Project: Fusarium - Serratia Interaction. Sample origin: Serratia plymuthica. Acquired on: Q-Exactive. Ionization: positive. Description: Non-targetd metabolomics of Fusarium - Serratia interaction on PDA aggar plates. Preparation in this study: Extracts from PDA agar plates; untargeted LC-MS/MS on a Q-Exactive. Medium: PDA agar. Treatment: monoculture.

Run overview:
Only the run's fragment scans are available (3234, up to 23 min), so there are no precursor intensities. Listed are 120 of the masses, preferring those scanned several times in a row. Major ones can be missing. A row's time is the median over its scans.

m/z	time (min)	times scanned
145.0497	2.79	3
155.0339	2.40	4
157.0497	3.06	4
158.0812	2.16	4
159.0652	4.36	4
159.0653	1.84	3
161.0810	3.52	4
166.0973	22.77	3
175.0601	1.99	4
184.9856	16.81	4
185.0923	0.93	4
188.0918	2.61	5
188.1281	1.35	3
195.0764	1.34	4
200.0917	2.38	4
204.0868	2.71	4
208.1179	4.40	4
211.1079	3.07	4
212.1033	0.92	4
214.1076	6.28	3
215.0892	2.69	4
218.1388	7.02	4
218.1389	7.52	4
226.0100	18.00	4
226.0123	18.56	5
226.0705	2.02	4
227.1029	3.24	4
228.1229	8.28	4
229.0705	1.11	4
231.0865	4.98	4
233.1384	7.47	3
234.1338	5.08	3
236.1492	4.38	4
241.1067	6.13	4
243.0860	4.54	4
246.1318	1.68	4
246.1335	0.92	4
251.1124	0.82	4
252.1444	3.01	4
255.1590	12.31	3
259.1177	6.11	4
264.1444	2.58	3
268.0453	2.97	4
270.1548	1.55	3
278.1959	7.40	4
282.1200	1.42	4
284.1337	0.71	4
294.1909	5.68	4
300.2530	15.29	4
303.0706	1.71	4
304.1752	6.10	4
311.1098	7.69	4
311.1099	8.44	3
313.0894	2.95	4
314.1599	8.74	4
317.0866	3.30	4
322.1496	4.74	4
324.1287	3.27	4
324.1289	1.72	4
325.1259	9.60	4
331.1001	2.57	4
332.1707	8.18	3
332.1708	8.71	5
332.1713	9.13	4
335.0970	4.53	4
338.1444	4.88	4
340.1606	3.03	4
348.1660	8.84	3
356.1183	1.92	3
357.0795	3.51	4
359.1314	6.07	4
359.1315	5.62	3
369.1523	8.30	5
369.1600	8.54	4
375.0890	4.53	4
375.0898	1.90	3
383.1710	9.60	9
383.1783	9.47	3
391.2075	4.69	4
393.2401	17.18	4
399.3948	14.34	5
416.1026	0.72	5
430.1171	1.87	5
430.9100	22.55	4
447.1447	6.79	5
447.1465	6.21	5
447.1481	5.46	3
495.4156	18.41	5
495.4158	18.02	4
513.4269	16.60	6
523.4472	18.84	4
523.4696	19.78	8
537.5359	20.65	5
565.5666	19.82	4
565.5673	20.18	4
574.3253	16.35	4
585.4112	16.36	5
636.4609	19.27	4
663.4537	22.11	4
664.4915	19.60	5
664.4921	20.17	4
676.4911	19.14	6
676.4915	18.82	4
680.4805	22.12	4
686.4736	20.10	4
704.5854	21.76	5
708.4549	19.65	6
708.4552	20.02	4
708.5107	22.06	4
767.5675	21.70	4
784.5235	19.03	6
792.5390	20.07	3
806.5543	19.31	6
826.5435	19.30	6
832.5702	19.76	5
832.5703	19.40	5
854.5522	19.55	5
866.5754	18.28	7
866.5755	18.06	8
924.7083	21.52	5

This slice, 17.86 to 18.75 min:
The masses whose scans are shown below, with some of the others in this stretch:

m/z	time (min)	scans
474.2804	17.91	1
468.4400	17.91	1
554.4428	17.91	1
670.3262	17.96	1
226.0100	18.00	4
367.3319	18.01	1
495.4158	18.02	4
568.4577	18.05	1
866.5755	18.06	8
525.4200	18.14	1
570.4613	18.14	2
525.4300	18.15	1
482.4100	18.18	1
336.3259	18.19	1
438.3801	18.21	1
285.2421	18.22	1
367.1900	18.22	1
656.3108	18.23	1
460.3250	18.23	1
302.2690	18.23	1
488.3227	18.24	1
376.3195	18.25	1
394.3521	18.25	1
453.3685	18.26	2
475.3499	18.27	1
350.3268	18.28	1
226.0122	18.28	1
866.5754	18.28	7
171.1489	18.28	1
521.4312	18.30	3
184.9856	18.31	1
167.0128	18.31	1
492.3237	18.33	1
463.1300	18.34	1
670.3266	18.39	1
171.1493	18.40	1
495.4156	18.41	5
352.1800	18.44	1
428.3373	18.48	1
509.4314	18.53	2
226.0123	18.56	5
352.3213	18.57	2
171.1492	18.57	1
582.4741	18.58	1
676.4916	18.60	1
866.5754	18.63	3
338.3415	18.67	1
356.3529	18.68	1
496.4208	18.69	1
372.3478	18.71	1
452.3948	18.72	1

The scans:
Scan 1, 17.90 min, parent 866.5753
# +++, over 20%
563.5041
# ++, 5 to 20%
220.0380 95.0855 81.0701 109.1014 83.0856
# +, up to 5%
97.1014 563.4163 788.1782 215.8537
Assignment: Ion C44H85NO13P+, likely [M+H]+ of C44H84NO13P; structure open. Likely class: Glycerophospholipids.
Fragment ions:
- m/z 81.0701 C6H9+
- m/z 83.0856 C6H11+
- m/z 95.0855 C7H11+
- m/z 109.1014 C8H13+
- m/z 220.0380 C7H11NO5P+
- m/z 563.5041 C36H67O4+

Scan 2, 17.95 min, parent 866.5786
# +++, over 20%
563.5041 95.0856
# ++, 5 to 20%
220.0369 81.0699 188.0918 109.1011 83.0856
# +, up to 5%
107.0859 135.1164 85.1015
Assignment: Ion C44H85NO13P+, likely [M+H]+ of C44H84NO13P; structure open.
Fragment ions:
- m/z 81.0699 C6H9+
- m/z 83.0856 C6H11+
- m/z 95.0856 C7H11+
- m/z 107.0859 C8H11+
- m/z 109.1011 C8H13+
- m/z 135.1164 C10H15+
- m/z 188.0918 C8H14NO4+
- m/z 220.0369 C7H11NO5P+
- m/z 563.5041 C36H67O4+

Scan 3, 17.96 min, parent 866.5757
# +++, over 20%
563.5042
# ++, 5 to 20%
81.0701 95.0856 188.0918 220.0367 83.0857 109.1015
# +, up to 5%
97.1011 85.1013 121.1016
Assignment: Ion C44H85NO13P+, likely [M+H]+ of C44H84NO13P; structure open.
Fragment ions:
- m/z 81.0701 C6H9+
- m/z 83.0857 C6H11+
- m/z 95.0856 C7H11+
- m/z 97.1011 C7H13+
- m/z 109.1015 C8H13+
- m/z 188.0918 C8H14NO4+
- m/z 220.0367 C7H11NO5P+
- m/z 563.5042 C36H67O4+

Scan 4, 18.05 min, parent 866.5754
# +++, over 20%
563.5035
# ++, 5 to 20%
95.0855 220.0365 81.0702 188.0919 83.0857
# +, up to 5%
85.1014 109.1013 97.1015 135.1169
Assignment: Ion C44H85NO13P+, likely [M+H]+ of C44H84NO13P; structure open. Likely class: Glycerophospholipids.
Fragment ions:
- m/z 81.0702 C6H9+
- m/z 83.0857 C6H11+
- m/z 85.1014 C6H13+
- m/z 95.0855 C7H11+
- m/z 188.0919 C8H14NO4+
- m/z 220.0365 C7H11NO5P+
- m/z 563.5035 C36H67O4+

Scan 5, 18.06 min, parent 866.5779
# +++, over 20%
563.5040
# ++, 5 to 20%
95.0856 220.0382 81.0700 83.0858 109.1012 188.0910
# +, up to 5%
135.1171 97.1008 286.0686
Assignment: Ion C44H85NO13P+, likely [M+H]+ of C44H84NO13P; structure open. Likely class: Glycerophospholipids.
Fragment ions:
- m/z 81.0700 C6H9+
- m/z 83.0858 C6H11+
- m/z 95.0856 C7H11+
- m/z 109.1012 C8H13+
- m/z 135.1171 C10H15+
- m/z 188.0910 C8H14NO4+
- m/z 563.5040 C36H67O4+

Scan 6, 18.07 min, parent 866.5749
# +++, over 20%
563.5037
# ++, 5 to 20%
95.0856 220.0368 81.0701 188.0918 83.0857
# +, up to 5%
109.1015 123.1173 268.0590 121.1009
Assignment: Ion C44H85NO13P+, likely [M+H]+ of C44H84NO13P; structure open.
Fragment ions:
- m/z 81.0701 C6H9+
- m/z 83.0857 C6H11+
- m/z 95.0856 C7H11+
- m/z 109.1015 C8H13+
- m/z 188.0918 C8H14NO4+
- m/z 220.0368 C7H11NO5P+
- m/z 563.5037 C36H67O4+

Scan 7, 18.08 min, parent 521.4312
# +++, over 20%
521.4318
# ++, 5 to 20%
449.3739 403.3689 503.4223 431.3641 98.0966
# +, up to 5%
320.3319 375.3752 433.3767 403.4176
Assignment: Ion C31H57N2O4+; neutral C31H56N2O4, RDBE 5; structure open.
Fragment ions:
- m/z 98.0966 C6H12N+
- m/z 320.3319 C22H42N+
- m/z 375.3752 C25H47N2+
- m/z 403.3689 C26H47N2O+
- m/z 431.3641 C27H47N2O2+ (loss of C4H10O2)
- m/z 433.3767 C27H49N2O2+ (loss of C4H8O2)
- m/z 449.3739 C27H49N2O3+ (loss of C4H8O)
- m/z 503.4223 C31H55N2O3+ (loss of H2O)
- m/z 521.4318 C31H57N2O4+ (precursor)

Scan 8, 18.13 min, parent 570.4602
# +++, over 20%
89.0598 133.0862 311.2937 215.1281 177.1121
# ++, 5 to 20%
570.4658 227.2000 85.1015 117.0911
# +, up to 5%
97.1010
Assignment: Ion C29H64NO9+, likely [M+NH4]+ of C29H60O9; structure open. Likely class: Organooxygen compounds.
Fragment ions:
- m/z 85.1015 C6H13+
- m/z 89.0598 C4H9O2+
- m/z 97.1010 C7H13+
- m/z 117.0911 C6H13O2+
- m/z 133.0862 C6H13O3+
- m/z 177.1121 C8H17O4+
- m/z 215.1281 C11H19O4+
- m/z 227.2000 C14H27O2+
- m/z 311.2937 C20H39O2+

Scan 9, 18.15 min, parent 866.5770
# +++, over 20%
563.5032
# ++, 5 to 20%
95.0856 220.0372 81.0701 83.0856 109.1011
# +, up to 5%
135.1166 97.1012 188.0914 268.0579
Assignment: Ion C44H85NO13P+, likely [M+H]+ of C44H84NO13P; structure open. Likely class: Glycerophospholipids.
Fragment ions:
- m/z 81.0701 C6H9+
- m/z 83.0856 C6H11+
- m/z 95.0856 C7H11+
- m/z 97.1012 C7H13+
- m/z 109.1011 C8H13+
- m/z 135.1166 C10H15+
- m/z 220.0372 C7H11NO5P+
- m/z 563.5032 C36H67O4+

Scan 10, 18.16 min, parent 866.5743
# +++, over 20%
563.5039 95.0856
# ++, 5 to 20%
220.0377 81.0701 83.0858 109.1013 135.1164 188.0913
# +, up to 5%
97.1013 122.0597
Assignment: Ion C44H85NO13P+, likely [M+H]+ of C44H84NO13P; structure open. Likely class: Glycerophospholipids.
Fragment ions:
- m/z 81.0701 C6H9+
- m/z 83.0858 C6H11+
- m/z 95.0856 C7H11+
- m/z 109.1013 C8H13+
- m/z 135.1164 C10H15+
- m/z 188.0913 C8H14NO4+
- m/z 220.0377 C7H11NO5P+
- m/z 563.5039 C36H67O4+

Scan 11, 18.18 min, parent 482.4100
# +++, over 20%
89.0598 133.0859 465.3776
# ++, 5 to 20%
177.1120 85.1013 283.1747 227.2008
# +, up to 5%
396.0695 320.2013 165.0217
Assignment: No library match. Formula: undetermined. By mass alone: 89.0598 C4H9O2+, 85.1013 C6H13+. Possible markers: 89.0598 (polyethylene glycol unit).

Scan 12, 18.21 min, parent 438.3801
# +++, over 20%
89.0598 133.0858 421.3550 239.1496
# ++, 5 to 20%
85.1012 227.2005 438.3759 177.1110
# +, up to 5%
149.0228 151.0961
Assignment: Ion C23H52NO6+, likely [M+NH4]+ of C23H48O6; structure open. Likely class: Organooxygen compounds.
Fragment ions:
- m/z 85.1012 C6H13+
- m/z 151.0961 C6H15O4+
- m/z 227.2005 C14H27O2+
- m/z 239.1496 C10H23O6+
- m/z 438.3759 C23H52NO6+ (precursor)

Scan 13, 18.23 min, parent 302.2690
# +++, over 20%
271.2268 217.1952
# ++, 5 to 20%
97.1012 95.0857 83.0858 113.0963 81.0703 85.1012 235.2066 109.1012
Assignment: Ion formula C17H36NO3+; adduct and structure open.
Fragment ions:
- m/z 81.0703 C6H9+
- m/z 83.0858 C6H11+
- m/z 85.1012 C6H13+
- m/z 95.0857 C7H11+
- m/z 97.1012 C7H13+
- m/z 109.1012 C8H13+
- m/z 113.0963 C7H13O+
- m/z 217.1952 C16H25+
- m/z 235.2066 C16H27O+
- m/z 271.2268 C16H31O3+ (loss of CH5N)

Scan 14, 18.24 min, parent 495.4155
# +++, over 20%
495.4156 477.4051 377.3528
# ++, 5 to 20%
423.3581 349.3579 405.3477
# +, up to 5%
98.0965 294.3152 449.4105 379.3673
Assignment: Ion formula C29H55N2O4+; adduct and structure open.
Fragment ions:
- m/z 98.0965 C6H12N+
- m/z 294.3152 C20H40N+
- m/z 349.3579 C23H45N2+
- m/z 377.3528 C24H45N2O+
- m/z 405.3477 C25H45N2O2+ (loss of C4H10O2)
- m/z 423.3581 C25H47N2O3+ (loss of C4H8O)
- m/z 477.4051 C29H53N2O3+ (loss of H2O)
- m/z 495.4156 C29H55N2O4+ (precursor)

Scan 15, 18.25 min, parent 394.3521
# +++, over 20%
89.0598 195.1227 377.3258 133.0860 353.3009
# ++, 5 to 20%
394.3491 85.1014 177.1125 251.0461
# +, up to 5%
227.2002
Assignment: Ion C21H48NO5+, likely [M+NH4]+ of C21H44O5; structure open. Likely class: Organooxygen compounds. This scan alone may not settle the call.
Ranked candidates for C21H44O5 [M+NH4]+:
- 2-[2-[2-(2-tridecoxyethoxy)ethoxy]ethoxy]ethanol, CCCCCCCCCCCCCOCCOCCOCCOCCO 0.12
- 2-[2-[2-(2-tridecan-7-yloxyethoxy)ethoxy]ethoxy]ethanol, CCCCCCC(CCCCCC)OCCOCCOCCOCCO 0.06
- CCCCCCCCCCCC(C)OCCOCCOCCOCCO (in silico) 0.04
- other 0.78
Fragment ions:
- m/z 85.1014 C6H13+
- m/z 195.1227 C8H19O5+
- m/z 377.3258 C21H45O5+ (loss of NH3)
- m/z 394.3491 C21H48NO5+ (precursor)

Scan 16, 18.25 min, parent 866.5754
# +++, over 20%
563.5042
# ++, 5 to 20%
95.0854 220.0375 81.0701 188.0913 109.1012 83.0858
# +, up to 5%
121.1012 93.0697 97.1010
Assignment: Ion C44H85NO13P+, likely [M+H]+ of C44H84NO13P; structure open. Likely class: Glycerophospholipids.
Fragment ions:
- m/z 81.0701 C6H9+
- m/z 83.0858 C6H11+
- m/z 93.0697 C7H9+
- m/z 95.0854 C7H11+
- m/z 97.1010 C7H13+
- m/z 109.1012 C8H13+
- m/z 121.1012 C9H13+
- m/z 188.0913 C8H14NO4+
- m/z 220.0375 C7H11NO5P+
- m/z 563.5042 C36H67O4+

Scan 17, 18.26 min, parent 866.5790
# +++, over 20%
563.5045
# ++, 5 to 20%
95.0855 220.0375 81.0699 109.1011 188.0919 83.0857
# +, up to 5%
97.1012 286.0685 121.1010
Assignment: Ion C44H85NO13P+, likely [M+H]+ of C44H84NO13P; structure open. Likely class: Glycerophospholipids.
Fragment ions:
- m/z 81.0699 C6H9+
- m/z 83.0857 C6H11+
- m/z 95.0855 C7H11+
- m/z 109.1011 C8H13+
- m/z 188.0919 C8H14NO4+
- m/z 220.0375 C7H11NO5P+
- m/z 563.5045 C36H67O4+

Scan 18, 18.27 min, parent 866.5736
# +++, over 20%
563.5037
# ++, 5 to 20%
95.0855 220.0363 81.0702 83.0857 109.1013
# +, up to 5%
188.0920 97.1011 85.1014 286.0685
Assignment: Ion C44H85NO13P+, likely [M+H]+ of C44H84NO13P; structure open.
Fragment ions:
- m/z 81.0702 C6H9+
- m/z 83.0857 C6H11+
- m/z 95.0855 C7H11+
- m/z 109.1013 C8H13+
- m/z 220.0363 C7H11NO5P+
- m/z 563.5037 C36H67O4+

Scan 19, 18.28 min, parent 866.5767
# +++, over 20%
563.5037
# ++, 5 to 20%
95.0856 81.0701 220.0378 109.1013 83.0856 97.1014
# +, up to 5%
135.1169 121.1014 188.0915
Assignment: Ion C44H85NO13P+, likely [M+H]+ of C44H84NO13P; structure open. Likely class: Glycerophospholipids.
Fragment ions:
- m/z 81.0701 C6H9+
- m/z 83.0856 C6H11+
- m/z 95.0856 C7H11+
- m/z 97.1014 C7H13+
- m/z 109.1013 C8H13+
- m/z 220.0378 C7H11NO5P+
- m/z 563.5037 C36H67O4+

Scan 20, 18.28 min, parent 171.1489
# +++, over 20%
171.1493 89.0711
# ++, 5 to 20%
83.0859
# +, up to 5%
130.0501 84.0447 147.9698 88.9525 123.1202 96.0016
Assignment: Ion C9H19N2O+, likely [M+H]+ of C9H18N2O; structure open.
Ranked candidates for C9H18N2O [M+H]+:
- 2-amino-N-cyclohexylpropanamide, CC(N)C(=O)NC1CCCCC1 0.08
- 2-(methylamino)-N-(1-methylcyclopentyl)acetamide, CNCC(=O)NC1(C)CCCC1 0.04
- 1-Cyclohexyl-3-ethylurea, CCNC(=O)NC1CCCCC1 0.04
- other 0.84
Fragment ions:
- m/z 83.0859 C6H11+ (loss of C3H8N2O)
- m/z 89.0711 C3H9N2O+ (loss of C6H10)
- m/z 171.1493 C9H19N2O+ (precursor)

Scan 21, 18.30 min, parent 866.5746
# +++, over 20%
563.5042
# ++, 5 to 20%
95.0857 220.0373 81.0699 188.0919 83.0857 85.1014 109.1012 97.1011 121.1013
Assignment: Ion C44H85NO13P+, likely [M+H]+ of C44H84NO13P; structure open. Likely class: Glycerophospholipids.
Fragment ions:
- m/z 81.0699 C6H9+
- m/z 83.0857 C6H11+
- m/z 85.1014 C6H13+
- m/z 95.0857 C7H11+
- m/z 97.1011 C7H13+
- m/z 109.1012 C8H13+
- m/z 121.1013 C9H13+
- m/z 188.0919 C8H14NO4+
- m/z 220.0373 C7H11NO5P+
- m/z 563.5042 C36H67O4+

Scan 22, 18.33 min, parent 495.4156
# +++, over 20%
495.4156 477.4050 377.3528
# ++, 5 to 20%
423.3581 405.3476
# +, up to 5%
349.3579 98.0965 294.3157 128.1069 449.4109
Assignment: Ion formula C29H55N2O4+; adduct and structure open.
Fragment ions:
- m/z 98.0965 C6H12N+
- m/z 128.1069 C7H14NO+
- m/z 294.3157 C20H40N+
- m/z 349.3579 C23H45N2+
- m/z 377.3528 C24H45N2O+
- m/z 405.3476 C25H45N2O2+ (loss of C4H10O2)
- m/z 423.3581 C25H47N2O3+ (loss of C4H8O)
- m/z 477.4050 C29H53N2O3+ (loss of H2O)
- m/z 495.4156 C29H55N2O4+ (precursor)

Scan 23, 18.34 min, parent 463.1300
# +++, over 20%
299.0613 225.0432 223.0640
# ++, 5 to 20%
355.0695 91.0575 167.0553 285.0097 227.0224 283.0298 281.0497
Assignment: Level 2: C23H25F3N2O5S | [M+H-2H2O]+ | CC1CN(c2ccc(OC(F)(F)F)cc2)CC(C)N1S(=O)(=O)c1cccc2c1CC(C(=O)O)C2.
Fragment ions:
- m/z 91.0575 C4H11S+
- m/z 283.0298 C15H9NO3S+•

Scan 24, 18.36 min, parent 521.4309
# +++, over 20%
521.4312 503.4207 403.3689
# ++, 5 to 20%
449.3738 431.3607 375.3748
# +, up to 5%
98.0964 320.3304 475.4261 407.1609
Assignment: Level 4: C31H56N2O4 | [M+H]+.
Fragment ions:
- m/z 98.0964 C6H12N+
- m/z 320.3304 C22H42N+
- m/z 375.3748 C25H47N2+
- m/z 403.3689 C26H47N2O+
- m/z 449.3738 C27H49N2O3+ (loss of C4H8O)
- m/z 503.4207 C31H55N2O3+ (loss of H2O)
- m/z 521.4312 C31H57N2O4+ (precursor)

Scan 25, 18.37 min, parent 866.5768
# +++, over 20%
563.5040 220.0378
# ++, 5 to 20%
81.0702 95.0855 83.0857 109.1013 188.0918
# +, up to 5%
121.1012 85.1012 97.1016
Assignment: Ion C44H85NO13P+, likely [M+H]+ of C44H84NO13P; structure open. Likely class: Glycerophospholipids.
Fragment ions:
- m/z 81.0702 C6H9+
- m/z 83.0857 C6H11+
- m/z 95.0855 C7H11+
- m/z 109.1013 C8H13+
- m/z 188.0918 C8H14NO4+
- m/z 220.0378 C7H11NO5P+
- m/z 563.5040 C36H67O4+

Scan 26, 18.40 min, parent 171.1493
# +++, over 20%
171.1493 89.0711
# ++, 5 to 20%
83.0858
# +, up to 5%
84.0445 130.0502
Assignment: Ion C9H19N2O+, likely [M+H]+ of C9H18N2O; structure open.
Ranked candidates for C9H18N2O [M+H]+:
- 3-Cyclohexyl-1,1-dimethylurea, CN(C)C(=O)NC1CCCCC1 0.10
- other 0.90
Fragment ions:
- m/z 83.0858 C6H11+ (loss of C3H8N2O)
- m/z 89.0711 C3H9N2O+ (loss of C6H10)
- m/z 171.1493 C9H19N2O+ (precursor)

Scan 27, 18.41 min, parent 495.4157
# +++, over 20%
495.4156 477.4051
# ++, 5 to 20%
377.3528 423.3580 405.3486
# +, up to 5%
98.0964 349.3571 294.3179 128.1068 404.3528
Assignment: Ion formula C29H55N2O4+; adduct and structure open.
Fragment ions:
- m/z 98.0964 C6H12N+
- m/z 128.1068 C7H14NO+
- m/z 349.3571 C23H45N2+
- m/z 377.3528 C24H45N2O+
- m/z 404.3528 C26H46NO2+ (loss of C3H9NO2)
- m/z 405.3486 C25H45N2O2+ (loss of C4H10O2)
- m/z 423.3580 C25H47N2O3+ (loss of C4H8O)
- m/z 477.4051 C29H53N2O3+ (loss of H2O)
- m/z 495.4156 C29H55N2O4+ (precursor)

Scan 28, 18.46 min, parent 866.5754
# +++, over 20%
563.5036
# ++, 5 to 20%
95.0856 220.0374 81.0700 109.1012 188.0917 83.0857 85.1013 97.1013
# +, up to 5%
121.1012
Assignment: Ion C44H85NO13P+, likely [M+H]+ of C44H84NO13P; structure open. Likely class: Glycerophospholipids.
Fragment ions:
- m/z 81.0700 C6H9+
- m/z 83.0857 C6H11+
- m/z 85.1013 C6H13+
- m/z 95.0856 C7H11+
- m/z 97.1013 C7H13+
- m/z 109.1012 C8H13+
- m/z 121.1012 C9H13+
- m/z 188.0917 C8H14NO4+
- m/z 220.0374 C7H11NO5P+
- m/z 563.5036 C36H67O4+

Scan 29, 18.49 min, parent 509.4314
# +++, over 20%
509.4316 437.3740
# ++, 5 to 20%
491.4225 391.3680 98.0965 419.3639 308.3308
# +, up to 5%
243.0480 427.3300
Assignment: Tentative composition C30H57N2O4+.
Fragment ions:
- m/z 98.0965 C6H12N+
- m/z 308.3308 C21H42N+
- m/z 391.3680 C25H47N2O+
- m/z 419.3639 C26H47N2O2+ (loss of C4H10O2)
- m/z 437.3740 C26H49N2O3+ (loss of C4H8O)
- m/z 491.4225 C30H55N2O3+ (loss of H2O)
- m/z 509.4316 C30H57N2O4+ (precursor)

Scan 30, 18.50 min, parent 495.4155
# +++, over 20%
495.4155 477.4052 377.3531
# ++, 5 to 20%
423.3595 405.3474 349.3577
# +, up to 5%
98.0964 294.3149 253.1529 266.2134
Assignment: Ion formula C29H55N2O4+; adduct and structure open.
Fragment ions:
- m/z 98.0964 C6H12N+
- m/z 294.3149 C20H40N+
- m/z 349.3577 C23H45N2+
- m/z 377.3531 C24H45N2O+
- m/z 405.3474 C25H45N2O2+ (loss of C4H10O2)
- m/z 423.3595 C25H47N2O3+ (loss of C4H8O)
- m/z 477.4052 C29H53N2O3+ (loss of H2O)
- m/z 495.4155 C29H55N2O4+ (precursor)

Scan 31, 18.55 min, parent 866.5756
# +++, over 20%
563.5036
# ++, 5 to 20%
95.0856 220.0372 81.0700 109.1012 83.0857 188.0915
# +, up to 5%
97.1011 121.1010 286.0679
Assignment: Ion C44H85NO13P+, likely [M+H]+ of C44H84NO13P; structure open. Likely class: Glycerophospholipids.
Fragment ions:
- m/z 81.0700 C6H9+
- m/z 83.0857 C6H11+
- m/z 95.0856 C7H11+
- m/z 97.1011 C7H13+
- m/z 109.1012 C8H13+
- m/z 188.0915 C8H14NO4+
- m/z 220.0372 C7H11NO5P+
- m/z 563.5036 C36H67O4+

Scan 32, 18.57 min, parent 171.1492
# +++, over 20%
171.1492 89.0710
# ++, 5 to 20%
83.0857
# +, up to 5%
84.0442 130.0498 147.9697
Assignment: Ion C9H19N2O+, likely [M+H]+ of C9H18N2O; structure open.
Ranked candidates for C9H18N2O [M+H]+:
- 3-Cyclohexyl-1,1-dimethylurea, CN(C)C(=O)NC1CCCCC1 0.10
- other 0.90
Fragment ions:
- m/z 83.0857 C6H11+ (loss of C3H8N2O)
- m/z 89.0710 C3H9N2O+ (loss of C6H10)
- m/z 171.1492 C9H19N2O+ (precursor)

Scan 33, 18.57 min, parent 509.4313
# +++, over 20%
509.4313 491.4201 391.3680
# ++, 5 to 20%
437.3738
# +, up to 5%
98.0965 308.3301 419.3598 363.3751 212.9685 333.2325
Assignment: Tentative composition C30H57N2O4+.
Fragment ions:
- m/z 98.0965 C6H12N+
- m/z 308.3301 C21H42N+
- m/z 363.3751 C24H47N2+
- m/z 391.3680 C25H47N2O+
- m/z 437.3738 C26H49N2O3+ (loss of C4H8O)
- m/z 491.4201 C30H55N2O3+ (loss of H2O)
- m/z 509.4313 C30H57N2O4+ (precursor)

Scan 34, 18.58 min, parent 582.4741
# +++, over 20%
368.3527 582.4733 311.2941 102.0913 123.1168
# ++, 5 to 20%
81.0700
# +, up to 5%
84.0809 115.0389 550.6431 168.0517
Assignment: Ion formula C34H64NO6+; adduct and structure open.
Fragment ions:
- m/z 81.0700 C6H9+
- m/z 84.0809 C5H10N+
- m/z 102.0913 C5H12NO+
- m/z 123.1168 C9H15+
- m/z 311.2941 C20H39O2+
- m/z 368.3527 C23H46NO2+
- m/z 582.4733 C34H64NO6+ (precursor)

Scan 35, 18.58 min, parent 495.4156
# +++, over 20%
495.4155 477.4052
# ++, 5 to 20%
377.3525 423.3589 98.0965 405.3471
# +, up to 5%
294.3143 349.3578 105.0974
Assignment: Ion formula C29H55N2O4+; adduct and structure open.
Fragment ions:
- m/z 98.0965 C6H12N+
- m/z 294.3143 C20H40N+
- m/z 349.3578 C23H45N2+
- m/z 377.3525 C24H45N2O+
- m/z 405.3471 C25H45N2O2+ (loss of C4H10O2)
- m/z 423.3589 C25H47N2O3+ (loss of C4H8O)
- m/z 477.4052 C29H53N2O3+ (loss of H2O)
- m/z 495.4155 C29H55N2O4+ (precursor)

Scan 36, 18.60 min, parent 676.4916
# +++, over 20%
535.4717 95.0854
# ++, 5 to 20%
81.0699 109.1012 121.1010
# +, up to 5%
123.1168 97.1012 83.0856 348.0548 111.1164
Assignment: Level 3: PE 31:1 | C36H70NO8P | [M+H]+.
Fragment ions:
- m/z 81.0699 C6H9+
- m/z 83.0856 C6H11+
- m/z 95.0854 C7H11+
- m/z 97.1012 C7H13+
- m/z 109.1012 C8H13+
- m/z 121.1010 C9H13+
- m/z 123.1168 C9H15+
- m/z 535.4717 C34H63O4+

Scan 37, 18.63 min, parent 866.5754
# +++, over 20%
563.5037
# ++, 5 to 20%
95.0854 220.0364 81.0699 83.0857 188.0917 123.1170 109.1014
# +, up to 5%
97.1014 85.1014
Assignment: Ion C44H85NO13P+, likely [M+H]+ of C44H84NO13P; structure open. Likely class: Glycerophospholipids.
Fragment ions:
- m/z 81.0699 C6H9+
- m/z 83.0857 C6H11+
- m/z 95.0854 C7H11+
- m/z 109.1014 C8H13+
- m/z 123.1170 C9H15+
- m/z 188.0917 C8H14NO4+
- m/z 220.0364 C7H11NO5P+
- m/z 563.5037 C36H67O4+

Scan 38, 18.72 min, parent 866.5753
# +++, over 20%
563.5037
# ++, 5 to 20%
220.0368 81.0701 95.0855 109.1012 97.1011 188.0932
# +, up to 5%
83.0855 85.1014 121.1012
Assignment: Ion C44H85NO13P+, likely [M+H]+ of C44H84NO13P; structure open. Likely class: Glycerophospholipids.
Fragment ions:
- m/z 81.0701 C6H9+
- m/z 83.0855 C6H11+
- m/z 95.0855 C7H11+
- m/z 97.1011 C7H13+
- m/z 109.1012 C8H13+
- m/z 220.0368 C7H11NO5P+
- m/z 563.5037 C36H67O4+

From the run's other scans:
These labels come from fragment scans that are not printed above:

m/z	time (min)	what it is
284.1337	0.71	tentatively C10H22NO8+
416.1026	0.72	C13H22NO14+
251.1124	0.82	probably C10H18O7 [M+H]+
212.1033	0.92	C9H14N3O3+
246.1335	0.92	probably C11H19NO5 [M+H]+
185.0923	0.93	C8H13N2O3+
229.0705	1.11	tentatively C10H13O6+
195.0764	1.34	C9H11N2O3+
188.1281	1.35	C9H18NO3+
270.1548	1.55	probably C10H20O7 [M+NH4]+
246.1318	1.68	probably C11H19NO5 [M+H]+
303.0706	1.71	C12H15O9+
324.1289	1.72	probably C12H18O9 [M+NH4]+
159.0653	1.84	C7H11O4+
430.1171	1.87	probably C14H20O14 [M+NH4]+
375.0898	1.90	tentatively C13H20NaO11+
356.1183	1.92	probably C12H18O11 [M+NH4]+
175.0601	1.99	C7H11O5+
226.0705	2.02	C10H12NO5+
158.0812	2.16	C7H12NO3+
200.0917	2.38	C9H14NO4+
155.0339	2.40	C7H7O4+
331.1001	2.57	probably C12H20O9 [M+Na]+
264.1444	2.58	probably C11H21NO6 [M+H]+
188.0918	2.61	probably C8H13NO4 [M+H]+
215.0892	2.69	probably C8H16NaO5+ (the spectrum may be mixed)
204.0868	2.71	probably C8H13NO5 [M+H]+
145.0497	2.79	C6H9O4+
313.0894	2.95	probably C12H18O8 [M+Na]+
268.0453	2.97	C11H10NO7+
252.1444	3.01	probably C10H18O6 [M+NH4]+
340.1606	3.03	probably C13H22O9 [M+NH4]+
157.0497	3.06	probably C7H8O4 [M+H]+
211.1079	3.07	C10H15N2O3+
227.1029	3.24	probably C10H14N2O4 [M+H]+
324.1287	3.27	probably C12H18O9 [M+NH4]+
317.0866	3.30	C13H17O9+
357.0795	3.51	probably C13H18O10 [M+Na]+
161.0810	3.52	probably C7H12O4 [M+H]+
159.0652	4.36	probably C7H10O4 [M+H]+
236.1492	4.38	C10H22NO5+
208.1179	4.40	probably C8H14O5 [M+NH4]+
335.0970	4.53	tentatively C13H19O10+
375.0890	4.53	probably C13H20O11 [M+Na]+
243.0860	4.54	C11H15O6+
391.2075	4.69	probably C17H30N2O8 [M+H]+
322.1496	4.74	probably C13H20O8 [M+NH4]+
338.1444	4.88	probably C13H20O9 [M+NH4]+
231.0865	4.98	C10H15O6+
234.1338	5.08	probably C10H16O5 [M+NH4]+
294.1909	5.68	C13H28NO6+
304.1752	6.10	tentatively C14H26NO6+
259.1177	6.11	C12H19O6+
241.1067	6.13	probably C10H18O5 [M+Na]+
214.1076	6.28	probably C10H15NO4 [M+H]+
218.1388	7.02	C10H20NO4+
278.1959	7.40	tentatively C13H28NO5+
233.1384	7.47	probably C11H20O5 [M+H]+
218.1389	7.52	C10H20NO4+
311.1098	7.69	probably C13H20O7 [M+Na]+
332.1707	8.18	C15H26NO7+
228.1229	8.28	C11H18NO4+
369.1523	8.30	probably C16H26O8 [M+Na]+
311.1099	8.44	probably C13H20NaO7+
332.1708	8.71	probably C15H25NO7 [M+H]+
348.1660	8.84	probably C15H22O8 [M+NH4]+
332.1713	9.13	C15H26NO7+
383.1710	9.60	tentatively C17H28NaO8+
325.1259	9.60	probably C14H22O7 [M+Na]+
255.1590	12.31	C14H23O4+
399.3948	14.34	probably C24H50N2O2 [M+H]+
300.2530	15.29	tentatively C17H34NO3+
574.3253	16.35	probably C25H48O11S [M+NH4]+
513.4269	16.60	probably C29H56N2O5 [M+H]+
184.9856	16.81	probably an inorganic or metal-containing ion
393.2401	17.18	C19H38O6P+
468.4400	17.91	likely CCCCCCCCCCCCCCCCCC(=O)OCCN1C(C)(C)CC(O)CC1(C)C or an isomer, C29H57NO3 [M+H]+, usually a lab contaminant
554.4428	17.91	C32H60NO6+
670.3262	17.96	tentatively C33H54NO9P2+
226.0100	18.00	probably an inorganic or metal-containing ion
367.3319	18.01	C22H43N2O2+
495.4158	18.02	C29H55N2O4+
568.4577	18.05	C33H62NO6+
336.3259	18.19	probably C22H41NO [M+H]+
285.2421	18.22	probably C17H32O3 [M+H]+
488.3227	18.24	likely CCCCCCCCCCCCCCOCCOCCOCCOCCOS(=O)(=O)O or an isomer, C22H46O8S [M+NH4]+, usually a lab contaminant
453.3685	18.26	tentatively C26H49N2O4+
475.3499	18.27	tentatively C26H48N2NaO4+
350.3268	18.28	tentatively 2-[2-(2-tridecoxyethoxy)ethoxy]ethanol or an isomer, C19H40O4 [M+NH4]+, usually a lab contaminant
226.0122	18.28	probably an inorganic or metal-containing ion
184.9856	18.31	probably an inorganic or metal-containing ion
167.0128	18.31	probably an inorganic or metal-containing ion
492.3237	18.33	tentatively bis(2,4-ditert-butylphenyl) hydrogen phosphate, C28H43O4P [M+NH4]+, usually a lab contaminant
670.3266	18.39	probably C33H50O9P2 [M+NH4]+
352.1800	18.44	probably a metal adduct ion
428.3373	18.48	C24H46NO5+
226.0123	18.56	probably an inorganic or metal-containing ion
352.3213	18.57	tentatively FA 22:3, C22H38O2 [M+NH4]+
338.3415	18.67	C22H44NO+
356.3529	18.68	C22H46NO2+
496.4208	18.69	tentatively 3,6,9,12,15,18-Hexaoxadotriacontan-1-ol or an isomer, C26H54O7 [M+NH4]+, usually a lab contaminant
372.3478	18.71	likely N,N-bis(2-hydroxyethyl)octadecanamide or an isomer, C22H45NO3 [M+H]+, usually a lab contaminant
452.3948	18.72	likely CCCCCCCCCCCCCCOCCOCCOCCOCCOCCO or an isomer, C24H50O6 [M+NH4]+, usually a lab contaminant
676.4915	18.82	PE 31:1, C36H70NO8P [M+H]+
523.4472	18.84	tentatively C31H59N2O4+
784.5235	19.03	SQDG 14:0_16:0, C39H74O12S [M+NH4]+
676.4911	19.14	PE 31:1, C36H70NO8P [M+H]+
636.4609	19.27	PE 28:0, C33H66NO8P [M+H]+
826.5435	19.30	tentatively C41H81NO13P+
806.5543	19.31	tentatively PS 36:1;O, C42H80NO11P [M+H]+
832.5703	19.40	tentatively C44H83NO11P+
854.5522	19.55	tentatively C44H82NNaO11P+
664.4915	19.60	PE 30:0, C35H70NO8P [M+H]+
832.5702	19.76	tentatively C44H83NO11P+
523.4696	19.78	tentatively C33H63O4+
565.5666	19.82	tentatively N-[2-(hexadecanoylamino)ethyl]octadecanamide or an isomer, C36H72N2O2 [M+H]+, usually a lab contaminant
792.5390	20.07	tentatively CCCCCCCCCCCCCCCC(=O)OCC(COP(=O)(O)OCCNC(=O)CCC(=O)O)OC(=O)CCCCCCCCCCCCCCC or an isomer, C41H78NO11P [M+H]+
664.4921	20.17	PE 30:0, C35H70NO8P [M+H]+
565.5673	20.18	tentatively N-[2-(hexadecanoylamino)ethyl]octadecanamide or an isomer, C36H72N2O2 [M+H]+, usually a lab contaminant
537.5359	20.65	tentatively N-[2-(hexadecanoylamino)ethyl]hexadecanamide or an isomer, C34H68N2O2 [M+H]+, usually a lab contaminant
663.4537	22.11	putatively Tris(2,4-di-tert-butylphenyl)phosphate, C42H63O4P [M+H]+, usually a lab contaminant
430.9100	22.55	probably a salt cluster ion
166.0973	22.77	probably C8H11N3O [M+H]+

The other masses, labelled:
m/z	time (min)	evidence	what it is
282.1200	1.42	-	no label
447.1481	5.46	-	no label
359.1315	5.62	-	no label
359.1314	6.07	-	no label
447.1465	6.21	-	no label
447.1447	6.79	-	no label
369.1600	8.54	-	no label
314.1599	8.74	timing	probably [M+H-H2O]+ of the molecule that gives 332.1708 (C15H25NO7)
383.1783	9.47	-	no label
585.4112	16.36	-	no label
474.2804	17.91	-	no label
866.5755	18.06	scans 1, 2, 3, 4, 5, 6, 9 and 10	probably C44H84NO13P [M+H]+
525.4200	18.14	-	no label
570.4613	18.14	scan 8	probably C29H60O9 [M+NH4]+
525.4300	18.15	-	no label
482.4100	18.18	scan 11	no label
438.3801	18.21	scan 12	probably C23H48O6 [M+NH4]+
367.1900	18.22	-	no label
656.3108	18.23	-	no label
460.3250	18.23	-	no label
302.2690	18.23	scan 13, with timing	probably [M+NH4]+ of the molecule that gives 285.2421 (C17H32O3)
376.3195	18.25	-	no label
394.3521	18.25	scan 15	probably C21H44O5 [M+NH4]+
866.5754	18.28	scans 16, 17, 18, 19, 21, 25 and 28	probably C44H84NO13P [M+H]+
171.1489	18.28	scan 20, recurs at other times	probably C9H18N2O [M+H]+ (perhaps background, or a peak's tail)
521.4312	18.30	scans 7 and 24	probably C31H56N2O4 [M+H]+
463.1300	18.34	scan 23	putatively CC1CN(c2ccc(OC(F)(F)F)cc2)CC(C)N1S(=O)(=O)c1cccc2c1CC(C(=O)O)C2, C23H25F3N2O5S [M+H-2H2O]+
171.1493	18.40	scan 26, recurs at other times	probably C9H18N2O [M+H]+ (perhaps background, or a peak's tail)
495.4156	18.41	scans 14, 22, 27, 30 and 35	C29H55N2O4+
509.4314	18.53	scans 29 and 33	tentatively C30H57N2O4+
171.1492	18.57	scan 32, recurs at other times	probably C9H18N2O [M+H]+ (perhaps background, or a peak's tail)
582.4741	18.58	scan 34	C34H64NO6+
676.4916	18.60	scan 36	PE 31:1, C36H70NO8P [M+H]+
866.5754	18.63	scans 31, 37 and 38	probably C44H84NO13P [M+H]+
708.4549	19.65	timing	probably [M+2Na-H]+ of the molecule that gives 664.4915 (PE 30:0)
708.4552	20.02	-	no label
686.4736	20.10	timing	probably [M+Na]+ of the molecule that gives 664.4921 (PE 30:0)
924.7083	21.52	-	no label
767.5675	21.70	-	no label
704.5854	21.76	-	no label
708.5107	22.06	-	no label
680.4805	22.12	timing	probably [M+NH4]+ of the molecule that gives 663.4537 (putatively Tris(2,4-di-tert-butylphenyl)phosphate), usually a lab contaminant

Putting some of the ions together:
- At 8.71 min, 2 masses probably come from one molecule, C15H25NO7: 332.1708 [M+H]+ and 314.1599 [M+H-H2O]+.
- At 18.22 min, 2 masses probably come from one molecule, C17H32O3: 285.2421 [M+H]+ and 302.2690 [M+NH4]+.
- At 19.60 min, 2 masses probably come from one molecule, PE 30:0 (C35H70NO8P): 664.4915 [M+H]+ and 708.4549 [M+2Na-H]+.
- At 20.17 min, 2 masses probably come from one molecule, PE 30:0 (C35H70NO8P): 664.4921 [M+H]+ and 686.4736 [M+Na]+.
- At 22.11 min, 2 masses probably come from one molecule, putatively Tris(2,4-di-tert-butylphenyl)phosphate (C42H63O4P), usually a lab contaminant: 663.4537 [M+H]+ and 680.4805 [M+NH4]+.